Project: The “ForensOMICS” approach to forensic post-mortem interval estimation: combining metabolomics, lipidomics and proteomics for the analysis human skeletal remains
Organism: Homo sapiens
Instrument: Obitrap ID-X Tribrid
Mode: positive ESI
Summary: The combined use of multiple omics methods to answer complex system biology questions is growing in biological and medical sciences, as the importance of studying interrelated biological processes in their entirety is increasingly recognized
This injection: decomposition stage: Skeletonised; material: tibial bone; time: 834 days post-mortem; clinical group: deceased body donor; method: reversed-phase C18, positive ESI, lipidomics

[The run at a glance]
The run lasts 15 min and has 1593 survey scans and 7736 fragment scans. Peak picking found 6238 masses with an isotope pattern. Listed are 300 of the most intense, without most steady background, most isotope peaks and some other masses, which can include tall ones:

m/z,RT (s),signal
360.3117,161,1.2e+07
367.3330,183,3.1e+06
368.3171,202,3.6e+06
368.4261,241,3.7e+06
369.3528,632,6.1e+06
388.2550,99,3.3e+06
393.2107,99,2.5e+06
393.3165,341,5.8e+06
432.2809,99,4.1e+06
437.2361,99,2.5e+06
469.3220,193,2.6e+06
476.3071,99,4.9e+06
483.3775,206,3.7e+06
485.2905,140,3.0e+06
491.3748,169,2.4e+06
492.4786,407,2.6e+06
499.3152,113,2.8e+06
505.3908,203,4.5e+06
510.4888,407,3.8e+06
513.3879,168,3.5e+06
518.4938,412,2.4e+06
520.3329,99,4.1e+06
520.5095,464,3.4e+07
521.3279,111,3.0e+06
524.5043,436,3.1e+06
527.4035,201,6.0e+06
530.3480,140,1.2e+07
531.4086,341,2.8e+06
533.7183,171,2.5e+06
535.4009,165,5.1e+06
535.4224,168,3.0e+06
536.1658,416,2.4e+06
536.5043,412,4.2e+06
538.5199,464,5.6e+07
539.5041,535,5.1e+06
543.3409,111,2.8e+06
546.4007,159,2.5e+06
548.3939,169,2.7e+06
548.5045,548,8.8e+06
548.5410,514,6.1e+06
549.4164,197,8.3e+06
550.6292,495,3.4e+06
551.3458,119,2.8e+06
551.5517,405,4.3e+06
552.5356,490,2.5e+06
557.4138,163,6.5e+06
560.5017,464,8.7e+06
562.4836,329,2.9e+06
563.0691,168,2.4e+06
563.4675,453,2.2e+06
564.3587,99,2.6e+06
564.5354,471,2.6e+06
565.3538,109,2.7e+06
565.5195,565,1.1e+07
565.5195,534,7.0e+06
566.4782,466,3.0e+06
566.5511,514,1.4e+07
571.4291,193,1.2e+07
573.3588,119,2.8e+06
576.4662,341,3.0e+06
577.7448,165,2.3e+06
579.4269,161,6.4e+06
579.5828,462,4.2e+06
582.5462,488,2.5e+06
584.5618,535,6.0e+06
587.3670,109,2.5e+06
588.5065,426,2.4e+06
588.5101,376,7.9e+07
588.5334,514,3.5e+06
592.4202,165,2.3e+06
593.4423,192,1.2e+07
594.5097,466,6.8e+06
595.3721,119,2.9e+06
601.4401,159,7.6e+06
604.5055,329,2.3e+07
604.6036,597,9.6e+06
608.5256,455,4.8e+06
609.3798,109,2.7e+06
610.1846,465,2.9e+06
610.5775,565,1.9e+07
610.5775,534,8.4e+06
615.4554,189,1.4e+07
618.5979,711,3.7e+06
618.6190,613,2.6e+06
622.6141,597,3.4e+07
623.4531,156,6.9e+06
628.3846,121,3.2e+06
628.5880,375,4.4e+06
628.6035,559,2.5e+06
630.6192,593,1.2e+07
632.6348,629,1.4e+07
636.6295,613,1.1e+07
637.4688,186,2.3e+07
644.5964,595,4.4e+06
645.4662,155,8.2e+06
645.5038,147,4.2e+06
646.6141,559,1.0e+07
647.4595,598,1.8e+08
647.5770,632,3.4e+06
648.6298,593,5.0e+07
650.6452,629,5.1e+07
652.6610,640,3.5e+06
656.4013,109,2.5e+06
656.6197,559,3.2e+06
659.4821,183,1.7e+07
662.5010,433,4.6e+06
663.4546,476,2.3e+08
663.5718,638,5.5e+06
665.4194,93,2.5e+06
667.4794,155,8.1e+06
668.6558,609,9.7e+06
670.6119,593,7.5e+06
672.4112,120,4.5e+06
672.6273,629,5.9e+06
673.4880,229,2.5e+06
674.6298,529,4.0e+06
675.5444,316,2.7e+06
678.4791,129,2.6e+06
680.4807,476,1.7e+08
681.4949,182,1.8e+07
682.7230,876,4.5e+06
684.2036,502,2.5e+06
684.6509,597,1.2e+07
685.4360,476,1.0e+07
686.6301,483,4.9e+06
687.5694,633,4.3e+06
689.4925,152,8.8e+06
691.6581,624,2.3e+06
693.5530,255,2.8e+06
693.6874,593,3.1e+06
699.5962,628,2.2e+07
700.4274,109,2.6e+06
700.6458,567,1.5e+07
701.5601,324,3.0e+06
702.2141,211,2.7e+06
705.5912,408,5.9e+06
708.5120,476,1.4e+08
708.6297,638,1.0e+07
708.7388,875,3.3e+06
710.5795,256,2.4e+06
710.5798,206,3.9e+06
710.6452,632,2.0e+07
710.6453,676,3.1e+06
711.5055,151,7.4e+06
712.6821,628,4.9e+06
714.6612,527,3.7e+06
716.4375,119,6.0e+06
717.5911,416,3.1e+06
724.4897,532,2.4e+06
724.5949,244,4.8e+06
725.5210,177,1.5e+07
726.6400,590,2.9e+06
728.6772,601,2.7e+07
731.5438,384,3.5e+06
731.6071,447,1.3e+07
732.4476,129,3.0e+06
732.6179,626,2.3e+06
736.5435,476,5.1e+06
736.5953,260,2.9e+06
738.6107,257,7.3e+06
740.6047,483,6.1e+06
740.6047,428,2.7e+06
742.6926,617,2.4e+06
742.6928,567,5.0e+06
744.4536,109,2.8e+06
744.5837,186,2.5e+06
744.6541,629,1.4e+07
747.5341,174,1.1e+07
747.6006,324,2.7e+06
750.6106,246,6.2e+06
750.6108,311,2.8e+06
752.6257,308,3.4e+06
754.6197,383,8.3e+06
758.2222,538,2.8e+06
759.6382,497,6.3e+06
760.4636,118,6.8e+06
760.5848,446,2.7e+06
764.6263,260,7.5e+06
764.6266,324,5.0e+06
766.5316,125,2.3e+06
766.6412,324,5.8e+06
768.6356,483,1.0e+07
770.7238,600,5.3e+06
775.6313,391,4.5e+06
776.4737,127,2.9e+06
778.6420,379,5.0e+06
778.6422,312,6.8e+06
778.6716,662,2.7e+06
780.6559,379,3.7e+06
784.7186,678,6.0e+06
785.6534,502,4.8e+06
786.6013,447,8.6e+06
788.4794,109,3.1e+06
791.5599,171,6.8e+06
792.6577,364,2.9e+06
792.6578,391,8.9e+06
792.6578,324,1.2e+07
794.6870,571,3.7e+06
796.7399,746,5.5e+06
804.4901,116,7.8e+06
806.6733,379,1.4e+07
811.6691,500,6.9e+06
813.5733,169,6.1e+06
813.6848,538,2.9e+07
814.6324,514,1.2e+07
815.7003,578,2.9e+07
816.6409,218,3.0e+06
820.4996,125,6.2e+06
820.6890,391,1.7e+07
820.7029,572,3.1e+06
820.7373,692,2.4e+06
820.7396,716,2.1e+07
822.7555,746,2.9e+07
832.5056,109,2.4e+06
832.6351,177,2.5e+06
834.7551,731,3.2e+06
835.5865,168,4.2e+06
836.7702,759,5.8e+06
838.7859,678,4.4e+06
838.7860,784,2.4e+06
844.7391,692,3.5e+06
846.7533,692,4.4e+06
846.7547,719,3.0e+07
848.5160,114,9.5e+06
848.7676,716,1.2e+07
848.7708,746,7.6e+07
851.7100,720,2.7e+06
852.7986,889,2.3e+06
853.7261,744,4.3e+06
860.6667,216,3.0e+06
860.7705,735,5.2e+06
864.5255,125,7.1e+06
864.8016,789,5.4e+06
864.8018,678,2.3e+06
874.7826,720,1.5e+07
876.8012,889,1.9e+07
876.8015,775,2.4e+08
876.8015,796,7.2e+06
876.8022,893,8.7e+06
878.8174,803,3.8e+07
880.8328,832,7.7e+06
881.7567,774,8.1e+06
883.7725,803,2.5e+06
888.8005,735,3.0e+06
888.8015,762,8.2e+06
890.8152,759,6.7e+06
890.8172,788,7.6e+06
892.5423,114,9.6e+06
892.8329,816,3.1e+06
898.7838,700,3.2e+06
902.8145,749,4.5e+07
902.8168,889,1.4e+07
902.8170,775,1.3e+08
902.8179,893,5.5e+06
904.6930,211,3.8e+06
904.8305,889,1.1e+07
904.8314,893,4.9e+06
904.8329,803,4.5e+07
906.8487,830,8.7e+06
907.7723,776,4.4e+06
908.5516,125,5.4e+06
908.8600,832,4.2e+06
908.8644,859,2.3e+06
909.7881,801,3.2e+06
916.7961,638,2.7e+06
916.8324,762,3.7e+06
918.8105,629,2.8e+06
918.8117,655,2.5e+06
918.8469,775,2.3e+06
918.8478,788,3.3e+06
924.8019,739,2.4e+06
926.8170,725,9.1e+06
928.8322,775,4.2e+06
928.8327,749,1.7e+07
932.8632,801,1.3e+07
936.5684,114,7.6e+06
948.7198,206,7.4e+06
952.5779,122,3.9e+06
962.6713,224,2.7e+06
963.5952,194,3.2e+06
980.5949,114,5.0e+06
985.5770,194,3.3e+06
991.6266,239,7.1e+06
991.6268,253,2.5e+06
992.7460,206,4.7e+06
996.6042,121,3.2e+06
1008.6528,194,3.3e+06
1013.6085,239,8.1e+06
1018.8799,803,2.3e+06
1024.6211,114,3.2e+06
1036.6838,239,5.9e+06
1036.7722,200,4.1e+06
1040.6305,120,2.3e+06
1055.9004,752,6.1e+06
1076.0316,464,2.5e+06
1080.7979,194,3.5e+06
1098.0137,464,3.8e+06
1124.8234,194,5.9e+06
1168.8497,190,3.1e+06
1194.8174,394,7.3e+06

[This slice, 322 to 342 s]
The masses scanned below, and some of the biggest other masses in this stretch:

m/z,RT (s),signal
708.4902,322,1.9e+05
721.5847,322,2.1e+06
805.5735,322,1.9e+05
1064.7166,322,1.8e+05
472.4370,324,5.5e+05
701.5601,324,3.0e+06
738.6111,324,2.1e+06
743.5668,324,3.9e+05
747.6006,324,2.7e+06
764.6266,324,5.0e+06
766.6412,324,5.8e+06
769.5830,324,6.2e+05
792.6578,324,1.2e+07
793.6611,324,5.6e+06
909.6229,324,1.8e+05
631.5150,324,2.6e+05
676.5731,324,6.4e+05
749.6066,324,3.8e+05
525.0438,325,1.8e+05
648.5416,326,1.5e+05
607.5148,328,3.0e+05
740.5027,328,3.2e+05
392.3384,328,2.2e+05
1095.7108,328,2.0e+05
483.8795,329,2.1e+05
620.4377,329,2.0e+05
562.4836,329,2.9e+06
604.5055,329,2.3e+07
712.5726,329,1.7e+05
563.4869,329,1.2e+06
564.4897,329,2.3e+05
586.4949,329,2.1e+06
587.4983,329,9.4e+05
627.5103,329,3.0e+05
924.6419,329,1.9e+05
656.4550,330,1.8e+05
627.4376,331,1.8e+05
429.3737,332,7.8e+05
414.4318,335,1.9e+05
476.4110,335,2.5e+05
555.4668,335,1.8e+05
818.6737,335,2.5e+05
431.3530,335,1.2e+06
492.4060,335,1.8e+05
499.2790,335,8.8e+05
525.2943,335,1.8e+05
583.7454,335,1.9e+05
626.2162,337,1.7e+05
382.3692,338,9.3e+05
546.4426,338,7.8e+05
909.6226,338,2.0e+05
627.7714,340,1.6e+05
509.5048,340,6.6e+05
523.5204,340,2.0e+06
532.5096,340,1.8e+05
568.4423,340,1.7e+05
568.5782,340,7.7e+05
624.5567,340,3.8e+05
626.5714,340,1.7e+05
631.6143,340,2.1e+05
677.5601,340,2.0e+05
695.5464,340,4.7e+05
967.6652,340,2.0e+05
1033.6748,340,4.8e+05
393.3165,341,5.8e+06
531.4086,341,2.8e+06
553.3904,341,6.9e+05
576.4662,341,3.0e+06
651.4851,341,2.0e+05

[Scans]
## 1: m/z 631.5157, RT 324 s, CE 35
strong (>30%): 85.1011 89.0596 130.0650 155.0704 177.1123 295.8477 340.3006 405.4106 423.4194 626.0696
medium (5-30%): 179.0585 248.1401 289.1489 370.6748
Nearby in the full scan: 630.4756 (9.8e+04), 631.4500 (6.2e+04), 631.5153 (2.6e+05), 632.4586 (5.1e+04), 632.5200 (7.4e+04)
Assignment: Low-mass fragments fit 155.0704 C8H11O3+, 130.0650 C9H8N+, 89.0596 C4H9O2+, 85.1011 C6H13+. Commonly read as 130.0650 (indole methylene), 89.0596 (polyethylene glycol unit), though other structures fit.

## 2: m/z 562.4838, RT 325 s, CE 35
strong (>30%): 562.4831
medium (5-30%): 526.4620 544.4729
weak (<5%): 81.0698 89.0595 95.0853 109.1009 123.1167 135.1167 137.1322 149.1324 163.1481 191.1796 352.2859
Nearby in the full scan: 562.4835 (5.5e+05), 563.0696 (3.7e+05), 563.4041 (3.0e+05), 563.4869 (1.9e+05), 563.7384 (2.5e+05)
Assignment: C35H64NO4+; most likely C35H63NO4 as [M+H]+. No structure assigned.
Candidates for C35H63NO4 [M+H]+, with the chance of each:
  0.16 35-aminobacteriohopane-31,32,33,34-tetrol, CC(CC(O)C(O)C(O)C(O)CN)C1CCC2(C)C1CCC1(C)C2CCC2C3(C)CCCC(C)(C)C3CCC21C
  0.05 CC(C(O)C(O)C(O)C(O)CN)C1CCC2(C)C1CCC1(C)C2CCC2C3(C)CCC(C)C(C)(C)C3CCC21C (in silico)
  0.79 something else
Peak formulas, by exact mass:
  81.0698 C6H9+
  95.0853 C7H11+
  109.1009 C8H13+
  123.1167 C9H15+
  135.1167 C10H15+
  137.1322 C10H17+
  149.1324 C11H17+
  163.1481 C12H19+
  191.1796 C14H23+
  526.4620 C35H60NO2+
  544.4729 C35H62NO3+
  562.4831 C35H64NO4+ (precursor)

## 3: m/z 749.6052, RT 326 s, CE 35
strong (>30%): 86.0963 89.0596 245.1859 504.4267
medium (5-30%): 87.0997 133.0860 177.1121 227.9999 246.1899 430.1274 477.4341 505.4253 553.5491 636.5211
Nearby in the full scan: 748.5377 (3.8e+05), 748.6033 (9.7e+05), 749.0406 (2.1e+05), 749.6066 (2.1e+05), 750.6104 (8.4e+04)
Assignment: Low-mass fragments fit 89.0596 C4H9O2+, 86.0963 C5H12N+. Commonly read as 89.0596 (polyethylene glycol unit), 86.0963 (leucine or isoleucine immonium), though other structures fit.

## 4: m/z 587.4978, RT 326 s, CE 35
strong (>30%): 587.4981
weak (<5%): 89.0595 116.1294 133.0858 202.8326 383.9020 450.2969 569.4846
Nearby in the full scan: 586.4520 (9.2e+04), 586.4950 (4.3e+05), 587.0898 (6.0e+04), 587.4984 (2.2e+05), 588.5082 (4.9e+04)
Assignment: Ion formula probably C36H64N3O3+. What was isolated is the M+1 isotope of that ion.

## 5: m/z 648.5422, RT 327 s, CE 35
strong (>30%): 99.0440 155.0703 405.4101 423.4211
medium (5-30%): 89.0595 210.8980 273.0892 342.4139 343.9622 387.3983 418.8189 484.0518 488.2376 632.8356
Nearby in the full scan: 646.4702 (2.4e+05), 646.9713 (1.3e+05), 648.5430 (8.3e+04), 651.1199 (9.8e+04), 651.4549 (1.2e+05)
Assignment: Low-mass fragments fit 155.0703 C8H11O3+, 99.0440 C5H7O2+, 89.0595 C4H9O2+. Commonly read as 89.0595 (polyethylene glycol unit), though other structures fit.

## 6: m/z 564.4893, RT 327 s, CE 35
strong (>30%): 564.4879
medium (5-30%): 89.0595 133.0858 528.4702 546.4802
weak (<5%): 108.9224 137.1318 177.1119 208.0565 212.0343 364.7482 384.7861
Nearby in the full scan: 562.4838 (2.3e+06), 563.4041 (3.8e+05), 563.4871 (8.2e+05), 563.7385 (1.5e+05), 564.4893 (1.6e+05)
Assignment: Low-mass fragments fit 89.0595 C4H9O2+. Commonly read as 89.0595 (polyethylene glycol unit), though other structures fit.

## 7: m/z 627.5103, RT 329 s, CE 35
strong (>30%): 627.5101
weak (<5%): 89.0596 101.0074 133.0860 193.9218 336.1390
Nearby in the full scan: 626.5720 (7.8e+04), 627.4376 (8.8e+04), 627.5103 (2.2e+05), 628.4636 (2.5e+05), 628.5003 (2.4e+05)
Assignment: Low-mass fragments fit 89.0596 C4H9O2+. Commonly read as 89.0596 (polyethylene glycol unit), though other structures fit.

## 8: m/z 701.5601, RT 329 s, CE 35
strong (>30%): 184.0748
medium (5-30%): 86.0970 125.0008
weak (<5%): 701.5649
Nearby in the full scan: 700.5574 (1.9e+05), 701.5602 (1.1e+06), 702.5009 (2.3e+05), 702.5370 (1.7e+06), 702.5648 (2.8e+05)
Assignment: Lipid SM 34:2;O2 (C39H77N2O6P, [M+H]+); chains and positions are not fixed.
Peak formulas, by exact mass:
  86.0970 C5H12N+
  184.0748 C12H10NO+
  701.5649 C39H78N2O6P+ (precursor)

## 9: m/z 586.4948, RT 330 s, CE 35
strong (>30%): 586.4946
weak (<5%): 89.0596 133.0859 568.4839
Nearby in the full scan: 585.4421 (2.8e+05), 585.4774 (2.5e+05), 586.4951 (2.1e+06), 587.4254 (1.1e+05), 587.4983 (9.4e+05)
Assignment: Ion formula probably C36H64N3O3+. This scan alone may not settle the call.
Peak formulas, by exact mass:
  568.4839 C36H62N3O2+
  586.4946 C36H64N3O3+ (precursor)

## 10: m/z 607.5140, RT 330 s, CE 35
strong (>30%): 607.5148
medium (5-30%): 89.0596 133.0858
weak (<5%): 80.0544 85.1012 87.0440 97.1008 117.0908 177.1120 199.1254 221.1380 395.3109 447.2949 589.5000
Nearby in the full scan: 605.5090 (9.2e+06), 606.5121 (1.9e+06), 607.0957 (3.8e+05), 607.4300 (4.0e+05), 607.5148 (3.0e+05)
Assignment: Ion formula probably C34H71O8+. The spectrum may be mixed.
Candidates for C34H70O8 [M+H]+, with the chance of each:
  0.17 CCCCCCCCCCCCCCCCCCCCOCCOCCOCCOCCOCCOCCOCCO (in silico)
  0.83 something else
Peak formulas, by exact mass:
  85.1012 C6H13+
  87.0440 C4H7O2+
  97.1008 C7H13+
  117.0908 C6H13O2+
  607.5148 C34H71O8+ (precursor)

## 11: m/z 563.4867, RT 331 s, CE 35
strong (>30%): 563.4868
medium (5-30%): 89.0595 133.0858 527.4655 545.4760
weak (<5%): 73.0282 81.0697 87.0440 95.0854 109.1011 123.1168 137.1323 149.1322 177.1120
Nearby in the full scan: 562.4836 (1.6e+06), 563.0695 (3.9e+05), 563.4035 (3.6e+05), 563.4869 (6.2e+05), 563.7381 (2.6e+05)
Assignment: Ion formula probably C35H64NO4+. What was isolated is the M+1 isotope of that ion. The spectrum may be mixed.

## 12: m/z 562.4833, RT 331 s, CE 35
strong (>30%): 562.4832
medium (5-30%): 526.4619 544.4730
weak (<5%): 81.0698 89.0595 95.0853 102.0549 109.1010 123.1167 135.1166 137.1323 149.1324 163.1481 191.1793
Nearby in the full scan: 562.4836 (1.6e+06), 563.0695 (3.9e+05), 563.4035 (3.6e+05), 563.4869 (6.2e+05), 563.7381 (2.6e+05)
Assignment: C35H64NO4+; most likely C35H63NO4 as [M+H]+. No structure assigned.
Candidates for C35H63NO4 [M+H]+, with the chance of each:
  0.16 35-aminobacteriohopane-31,32,33,34-tetrol, CC(CC(O)C(O)C(O)C(O)CN)C1CCC2(C)C1CCC1(C)C2CCC2C3(C)CCCC(C)(C)C3CCC21C
  0.05 CC(C(O)C(O)C(O)C(O)CN)C1CCC2(C)C1CCC1(C)C2CCC2C3(C)CCC(C)C(C)(C)C3CCC21C (in silico)
  0.79 something else
Peak formulas, by exact mass:
  81.0698 C6H9+
  95.0853 C7H11+
  102.0549 C4H8NO2+
  109.1010 C8H13+
  123.1167 C9H15+
  135.1166 C10H15+
  137.1323 C10H17+
  149.1324 C11H17+
  163.1481 C12H19+
  191.1793 C14H23+
  526.4619 C35H60NO2+
  544.4730 C35H62NO3+
  562.4832 C35H64NO4+ (precursor)

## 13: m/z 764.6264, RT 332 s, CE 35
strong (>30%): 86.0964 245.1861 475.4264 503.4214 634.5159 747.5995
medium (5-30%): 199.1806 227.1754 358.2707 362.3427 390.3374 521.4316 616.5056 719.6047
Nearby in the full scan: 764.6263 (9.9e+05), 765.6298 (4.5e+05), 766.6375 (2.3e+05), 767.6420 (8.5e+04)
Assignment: Ion formula probably C43H82N5O6+.
Peak formulas, by exact mass:
  86.0964 C5H12N+
  199.1806 C11H23N2O+
  227.1754 C12H23N2O2+
  245.1861 C12H25N2O3+
  358.2707 C18H36N3O4+
  362.3427 C24H44NO+
  390.3374 C25H44NO2+
  475.4264 C30H55N2O2+
  503.4214 C31H55N2O3+
  521.4316 C31H57N2O4+
  616.5056 C37H66N3O4+
  634.5159 C37H68N3O5+
  719.6047 C42H79N4O5+
  747.5995 C43H79N4O6+

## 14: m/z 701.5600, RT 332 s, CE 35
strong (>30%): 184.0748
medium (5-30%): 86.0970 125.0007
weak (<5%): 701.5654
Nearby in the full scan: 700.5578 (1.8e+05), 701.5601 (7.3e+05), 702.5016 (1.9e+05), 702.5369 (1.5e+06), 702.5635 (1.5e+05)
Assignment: C39H78N2O6P+; most likely C39H77N2O6P as [M+H]+. No structure assigned.
Peak formulas, by exact mass:
  86.0970 C5H12N+
  125.0007 C2H6O4P+
  184.0748 C12H10NO+
  701.5654 C39H78N2O6P+ (precursor)

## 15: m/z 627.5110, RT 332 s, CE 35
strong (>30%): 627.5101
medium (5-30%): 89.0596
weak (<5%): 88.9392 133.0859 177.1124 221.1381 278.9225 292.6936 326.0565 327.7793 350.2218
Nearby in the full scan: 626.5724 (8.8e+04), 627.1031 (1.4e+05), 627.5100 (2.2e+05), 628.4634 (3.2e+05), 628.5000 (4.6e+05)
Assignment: Low-mass fragments fit 89.0596 C4H9O2+. Commonly read as 89.0596 (polyethylene glycol unit), though other structures fit. The spectrum may be mixed.

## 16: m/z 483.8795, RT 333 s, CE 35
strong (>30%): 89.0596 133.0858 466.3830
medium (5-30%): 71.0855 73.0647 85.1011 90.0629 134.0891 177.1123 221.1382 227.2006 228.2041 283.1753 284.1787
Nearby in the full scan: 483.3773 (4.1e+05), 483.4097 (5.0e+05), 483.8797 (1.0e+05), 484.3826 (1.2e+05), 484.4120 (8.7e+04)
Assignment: Low-mass fragments fit 89.0596 C4H9O2+, 85.1011 C6H13+, 73.0647 C4H9O+, 71.0855 C5H11+. Commonly read as 89.0596 (polyethylene glycol unit), though other structures fit. The spectrum may be mixed.

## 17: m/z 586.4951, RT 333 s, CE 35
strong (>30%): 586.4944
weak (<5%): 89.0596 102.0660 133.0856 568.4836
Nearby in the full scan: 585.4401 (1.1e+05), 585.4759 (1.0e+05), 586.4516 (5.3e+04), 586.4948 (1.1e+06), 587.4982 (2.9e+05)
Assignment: Ion formula probably C36H64N3O3+. This scan alone may not settle the call.
Peak formulas, by exact mass:
  102.0660 C3H8N3O+
  568.4836 C36H62N3O2+
  586.4944 C36H64N3O3+ (precursor)

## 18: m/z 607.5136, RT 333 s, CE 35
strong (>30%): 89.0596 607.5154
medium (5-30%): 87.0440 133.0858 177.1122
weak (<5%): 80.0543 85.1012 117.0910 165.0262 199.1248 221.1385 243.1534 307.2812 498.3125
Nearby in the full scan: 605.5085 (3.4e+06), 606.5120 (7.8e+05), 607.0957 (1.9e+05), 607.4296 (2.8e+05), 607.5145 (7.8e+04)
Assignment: Ion formula probably C34H71O8+. The spectrum may be mixed.
Candidates for C34H70O8 [M+H]+, with the chance of each:
  0.17 CCCCCCCCCCCCCCCCCCCCOCCOCCOCCOCCOCCOCCOCCO (in silico)
  0.83 something else
Peak formulas, by exact mass:
  85.1012 C6H13+
  87.0440 C4H7O2+
  117.0910 C6H13O2+
  607.5154 C34H71O8+ (precursor)

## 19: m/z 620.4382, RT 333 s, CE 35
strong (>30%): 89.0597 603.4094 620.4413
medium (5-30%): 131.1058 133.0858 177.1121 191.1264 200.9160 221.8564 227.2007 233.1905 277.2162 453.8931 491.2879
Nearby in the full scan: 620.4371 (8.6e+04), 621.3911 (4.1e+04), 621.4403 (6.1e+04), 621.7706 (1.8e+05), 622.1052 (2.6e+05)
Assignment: Low-mass fragments fit 89.0597 C4H9O2+. Commonly read as 89.0597 (polyethylene glycol unit), though other structures fit.

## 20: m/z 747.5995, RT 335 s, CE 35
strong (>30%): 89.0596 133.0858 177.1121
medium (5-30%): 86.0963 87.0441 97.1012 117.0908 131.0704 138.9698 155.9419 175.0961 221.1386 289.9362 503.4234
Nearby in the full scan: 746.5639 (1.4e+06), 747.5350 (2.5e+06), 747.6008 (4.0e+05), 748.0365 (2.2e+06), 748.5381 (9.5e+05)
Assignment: Elutes with scan 13, and together they fit one molecule, C43H78N4O6, as [M+NH4]+ there and [M+H]+ here. From this scan alone: Low-mass fragments fit 131.0704 C6H11O3+, 117.0908 C6H13O2+, 97.1012 C7H13+, 89.0596 C4H9O2+, 87.0441 C4H7O2+, 86.0963 C5H12N+. Commonly read as 89.0596 (polyethylene glycol unit), 86.0963 (leucine or isoleucine immonium), though other structures fit. The spectrum may be mixed.

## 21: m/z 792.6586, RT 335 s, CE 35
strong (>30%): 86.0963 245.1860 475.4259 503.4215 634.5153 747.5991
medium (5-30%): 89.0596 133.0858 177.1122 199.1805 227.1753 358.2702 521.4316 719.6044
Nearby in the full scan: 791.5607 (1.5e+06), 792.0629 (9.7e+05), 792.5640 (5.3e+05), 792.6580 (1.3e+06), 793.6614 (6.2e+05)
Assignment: Losses from the precursor: C2H7N to 747.5991. Low-mass fragments fit 89.0596 C4H9O2+, 86.0963 C5H12N+. Commonly read as 89.0596 (polyethylene glycol unit), 86.0963 (leucine or isoleucine immonium), though other structures fit. The spectrum may be mixed.

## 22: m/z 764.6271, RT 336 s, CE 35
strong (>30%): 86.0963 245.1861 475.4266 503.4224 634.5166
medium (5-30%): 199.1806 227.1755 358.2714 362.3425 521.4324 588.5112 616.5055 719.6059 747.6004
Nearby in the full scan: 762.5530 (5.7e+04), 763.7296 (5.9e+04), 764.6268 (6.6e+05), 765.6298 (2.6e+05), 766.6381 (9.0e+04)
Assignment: Ion formula probably C43H82N5O6+.
Peak formulas, by exact mass:
  86.0963 C5H12N+
  199.1806 C11H23N2O+
  227.1755 C12H23N2O2+
  245.1861 C12H25N2O3+
  362.3425 C24H44NO+
  475.4266 C30H55N2O2+
  521.4324 C31H57N2O4+
  616.5055 C37H66N3O4+
  719.6059 C42H79N4O5+
  747.6004 C43H79N4O6+

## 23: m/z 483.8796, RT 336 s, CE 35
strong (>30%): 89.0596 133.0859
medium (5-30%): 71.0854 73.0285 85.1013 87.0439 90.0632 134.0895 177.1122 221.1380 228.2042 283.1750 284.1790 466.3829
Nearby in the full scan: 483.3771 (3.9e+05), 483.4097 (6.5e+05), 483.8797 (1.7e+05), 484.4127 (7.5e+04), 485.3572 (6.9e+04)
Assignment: Low-mass fragments fit 89.0596 C4H9O2+, 87.0439 C4H7O2+, 85.1013 C6H13+, 73.0285 C3H5O2+, 71.0854 C5H11+. Commonly read as 89.0596 (polyethylene glycol unit), though other structures fit. The spectrum may be mixed.

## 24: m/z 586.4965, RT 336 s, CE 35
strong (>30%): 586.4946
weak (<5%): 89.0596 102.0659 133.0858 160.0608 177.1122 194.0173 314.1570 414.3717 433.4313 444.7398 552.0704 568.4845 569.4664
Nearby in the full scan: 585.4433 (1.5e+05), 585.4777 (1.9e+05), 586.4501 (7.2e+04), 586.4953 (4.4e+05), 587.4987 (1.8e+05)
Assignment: Ion formula probably C36H64N3O3+. This scan alone may not settle the call.
Peak formulas, by exact mass:
  102.0659 C3H8N3O+
  414.3717 C28H48NO+
  568.4845 C36H62N3O2+
  569.4664 C36H61N2O3+
  586.4946 C36H64N3O3+ (precursor)

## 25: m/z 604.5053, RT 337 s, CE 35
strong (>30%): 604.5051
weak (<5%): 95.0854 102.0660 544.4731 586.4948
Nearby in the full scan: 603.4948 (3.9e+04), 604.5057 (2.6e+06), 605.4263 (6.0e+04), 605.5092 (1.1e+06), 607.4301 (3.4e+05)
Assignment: Ion formula probably C36H66N3O4+. Another ion of the same compound would help confirm this.
Peak formulas, by exact mass:
  95.0854 C7H11+
  102.0660 C3H8N3O+
  544.4731 C35H62NO3+
  586.4948 C36H64N3O3+
  604.5051 C36H66N3O4+ (precursor)

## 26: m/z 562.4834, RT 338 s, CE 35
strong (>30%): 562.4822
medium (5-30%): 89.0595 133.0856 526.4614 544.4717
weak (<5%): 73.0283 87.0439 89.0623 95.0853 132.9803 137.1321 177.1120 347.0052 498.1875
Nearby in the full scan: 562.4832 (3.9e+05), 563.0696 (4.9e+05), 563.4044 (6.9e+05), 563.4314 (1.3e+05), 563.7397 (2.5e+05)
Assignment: Ion formula probably C35H64NO4+. The spectrum may be mixed.
Candidates for C35H63NO4 [M+H]+, with the chance of each:
  0.27 35-aminobacteriohopane-31,32,33,34-tetrol, CC(CC(O)C(O)C(O)C(O)CN)C1CCC2(C)C1CCC1(C)C2CCC2C3(C)CCCC(C)(C)C3CCC21C
  0.73 something else
Peak formulas, by exact mass:
  73.0283 C3H5O2+
  87.0439 C4H7O2+
  95.0853 C7H11+
  137.1321 C10H17+
  526.4614 C35H60NO2+
  544.4717 C35H62NO3+
  562.4822 C35H64NO4+ (precursor)

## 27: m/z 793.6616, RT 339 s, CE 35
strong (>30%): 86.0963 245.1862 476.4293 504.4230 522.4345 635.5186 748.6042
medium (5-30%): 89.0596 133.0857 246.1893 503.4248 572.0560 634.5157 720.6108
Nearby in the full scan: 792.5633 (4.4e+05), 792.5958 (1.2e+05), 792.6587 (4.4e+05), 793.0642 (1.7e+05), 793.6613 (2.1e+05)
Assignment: Losses from the precursor: C2H7N to 748.6042. Low-mass fragments fit 89.0596 C4H9O2+, 86.0963 C5H12N+. Commonly read as 89.0596 (polyethylene glycol unit), 86.0963 (leucine or isoleucine immonium), though other structures fit.

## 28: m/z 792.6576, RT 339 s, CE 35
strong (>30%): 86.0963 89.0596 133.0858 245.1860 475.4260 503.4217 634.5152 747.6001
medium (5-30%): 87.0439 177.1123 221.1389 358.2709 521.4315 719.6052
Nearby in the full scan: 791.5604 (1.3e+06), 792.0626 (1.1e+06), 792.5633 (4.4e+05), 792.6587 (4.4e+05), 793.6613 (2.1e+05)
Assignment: Losses from the precursor: C2H7N to 747.6001. Low-mass fragments fit 89.0596 C4H9O2+, 87.0439 C4H7O2+, 86.0963 C5H12N+. Commonly read as 89.0596 (polyethylene glycol unit), 86.0963 (leucine or isoleucine immonium), though other structures fit. The spectrum may be mixed.

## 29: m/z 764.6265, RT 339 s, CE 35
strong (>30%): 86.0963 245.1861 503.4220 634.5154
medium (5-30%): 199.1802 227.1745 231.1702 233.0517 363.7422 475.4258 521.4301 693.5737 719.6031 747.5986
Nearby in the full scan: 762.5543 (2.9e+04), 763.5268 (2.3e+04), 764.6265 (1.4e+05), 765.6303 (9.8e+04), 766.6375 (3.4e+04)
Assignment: Ion formula probably C43H82N5O6+.
Peak formulas, by exact mass:
  86.0963 C5H12N+
  199.1802 C11H23N2O+
  227.1745 C12H23N2O2+
  231.1702 C11H23N2O3+
  233.0517 C6H9N4O6+
  245.1861 C12H25N2O3+
  475.4258 C30H55N2O2+
  503.4220 C31H55N2O3+
  521.4301 C31H57N2O4+
  634.5154 C37H68N3O5+
  693.5737 C39H75N5O5+•
  719.6031 C42H79N4O5+
  747.5986 C43H79N4O6+

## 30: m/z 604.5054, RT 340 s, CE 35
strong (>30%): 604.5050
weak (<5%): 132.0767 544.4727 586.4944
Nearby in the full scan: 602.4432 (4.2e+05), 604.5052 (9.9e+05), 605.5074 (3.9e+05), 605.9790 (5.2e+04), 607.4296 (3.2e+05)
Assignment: Ion formula probably C36H66N3O4+. Another ion of the same compound would help confirm this.
Peak formulas, by exact mass:
  132.0767 C4H10N3O2+
  544.4727 C35H62NO3+
  586.4944 C36H64N3O3+
  604.5050 C36H66N3O4+ (precursor)

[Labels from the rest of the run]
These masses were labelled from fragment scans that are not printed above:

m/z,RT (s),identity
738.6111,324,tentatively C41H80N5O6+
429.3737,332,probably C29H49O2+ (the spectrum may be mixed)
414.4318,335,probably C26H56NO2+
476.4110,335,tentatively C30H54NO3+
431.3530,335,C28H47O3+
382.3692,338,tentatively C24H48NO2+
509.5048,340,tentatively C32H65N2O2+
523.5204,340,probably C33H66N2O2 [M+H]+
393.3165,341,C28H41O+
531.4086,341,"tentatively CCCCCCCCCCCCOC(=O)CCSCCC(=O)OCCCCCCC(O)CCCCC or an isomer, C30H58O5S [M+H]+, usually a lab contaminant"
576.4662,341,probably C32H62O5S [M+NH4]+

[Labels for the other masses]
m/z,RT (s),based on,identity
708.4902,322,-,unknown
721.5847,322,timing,probably [M+H]+ of the molecule that gives 738.6111 (tentatively C41H76N4O6)
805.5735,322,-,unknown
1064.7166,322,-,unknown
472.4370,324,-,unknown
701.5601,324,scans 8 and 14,"SM 34:2;O2, C39H77N2O6P [M+H]+"
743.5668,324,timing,probably [M+Na]+ of the molecule that gives 738.6111 (tentatively C41H76N4O6)
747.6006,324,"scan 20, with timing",probably [M+H]+ of the molecule that gives 764.6266 (tentatively C43H78N4O6)
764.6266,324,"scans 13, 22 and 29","tentatively C43H82N5O6+, which with 747.6006 and 769.5830 fits [M+NH4]+ of C43H78N4O6"
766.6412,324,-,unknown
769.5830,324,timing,probably [M+Na]+ of the molecule that gives 764.6266 (tentatively C43H78N4O6)
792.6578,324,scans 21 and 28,unknown
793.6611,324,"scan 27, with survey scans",probably an isotope peak of 792.6578
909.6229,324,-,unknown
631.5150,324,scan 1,unknown
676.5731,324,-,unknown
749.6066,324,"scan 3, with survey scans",probably an isotope peak of 747.6006
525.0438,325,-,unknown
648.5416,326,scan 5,unknown
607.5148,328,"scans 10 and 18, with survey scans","probably an isotope peak of 604.5055, and not the ion that its scan alone suggests"
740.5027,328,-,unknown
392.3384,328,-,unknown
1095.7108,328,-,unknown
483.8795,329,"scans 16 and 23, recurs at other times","unknown (perhaps background, or a peak's tail)"
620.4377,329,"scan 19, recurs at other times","unknown (perhaps background, or a peak's tail)"
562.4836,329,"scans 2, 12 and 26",probably C35H63NO4 [M+H]+
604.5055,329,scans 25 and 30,tentatively C36H66N3O4+
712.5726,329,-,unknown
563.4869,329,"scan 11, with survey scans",probably an isotope peak of 562.4836
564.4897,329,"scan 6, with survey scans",probably an isotope peak of 562.4836
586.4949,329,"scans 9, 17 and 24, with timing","C36H64N3O3+, probably an in-source fragment of the molecule that gives 604.5055 (tentatively C36H66N3O4+)"
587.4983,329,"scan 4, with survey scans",probably an isotope peak of 586.4949
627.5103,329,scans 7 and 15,unknown
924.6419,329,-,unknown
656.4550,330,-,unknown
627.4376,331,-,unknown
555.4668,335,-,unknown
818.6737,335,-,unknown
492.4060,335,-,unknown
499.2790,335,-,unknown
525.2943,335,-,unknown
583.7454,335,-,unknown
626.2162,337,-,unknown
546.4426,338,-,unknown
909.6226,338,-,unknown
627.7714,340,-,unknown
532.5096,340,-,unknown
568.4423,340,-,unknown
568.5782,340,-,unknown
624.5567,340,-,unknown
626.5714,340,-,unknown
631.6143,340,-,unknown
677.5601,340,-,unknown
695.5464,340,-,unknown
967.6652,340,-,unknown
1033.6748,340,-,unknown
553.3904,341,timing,"probably [M+Na]+ of the molecule that gives 531.4086 (tentatively CCCCCCCCCCCCOC(=O)CCSCCC(=O)OCCCCCCC(O)CCCCC or an isomer), usually a lab contaminant"
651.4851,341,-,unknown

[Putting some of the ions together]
- At 324 s, 3 masses probably come from one molecule, C43H78N4O6: 764.6266 [M+NH4]+, 747.6006 [M+H]+ and 769.5830 [M+Na]+.
- At 324 s, 3 masses probably come from one molecule, C41H76N4O6: 738.6111 [M+NH4]+, 721.5847 [M+H]+ and 743.5668 [M+Na]+.
- At 341 s, 2 masses probably come from one molecule, tentatively CCCCCCCCCCCCOC(=O)CCSCCC(=O)OCCCCCCC(O)CCCCC or an isomer (C30H58O5S), usually a lab contaminant: 531.4086 [M+H]+ and 553.3904 [M+Na]+.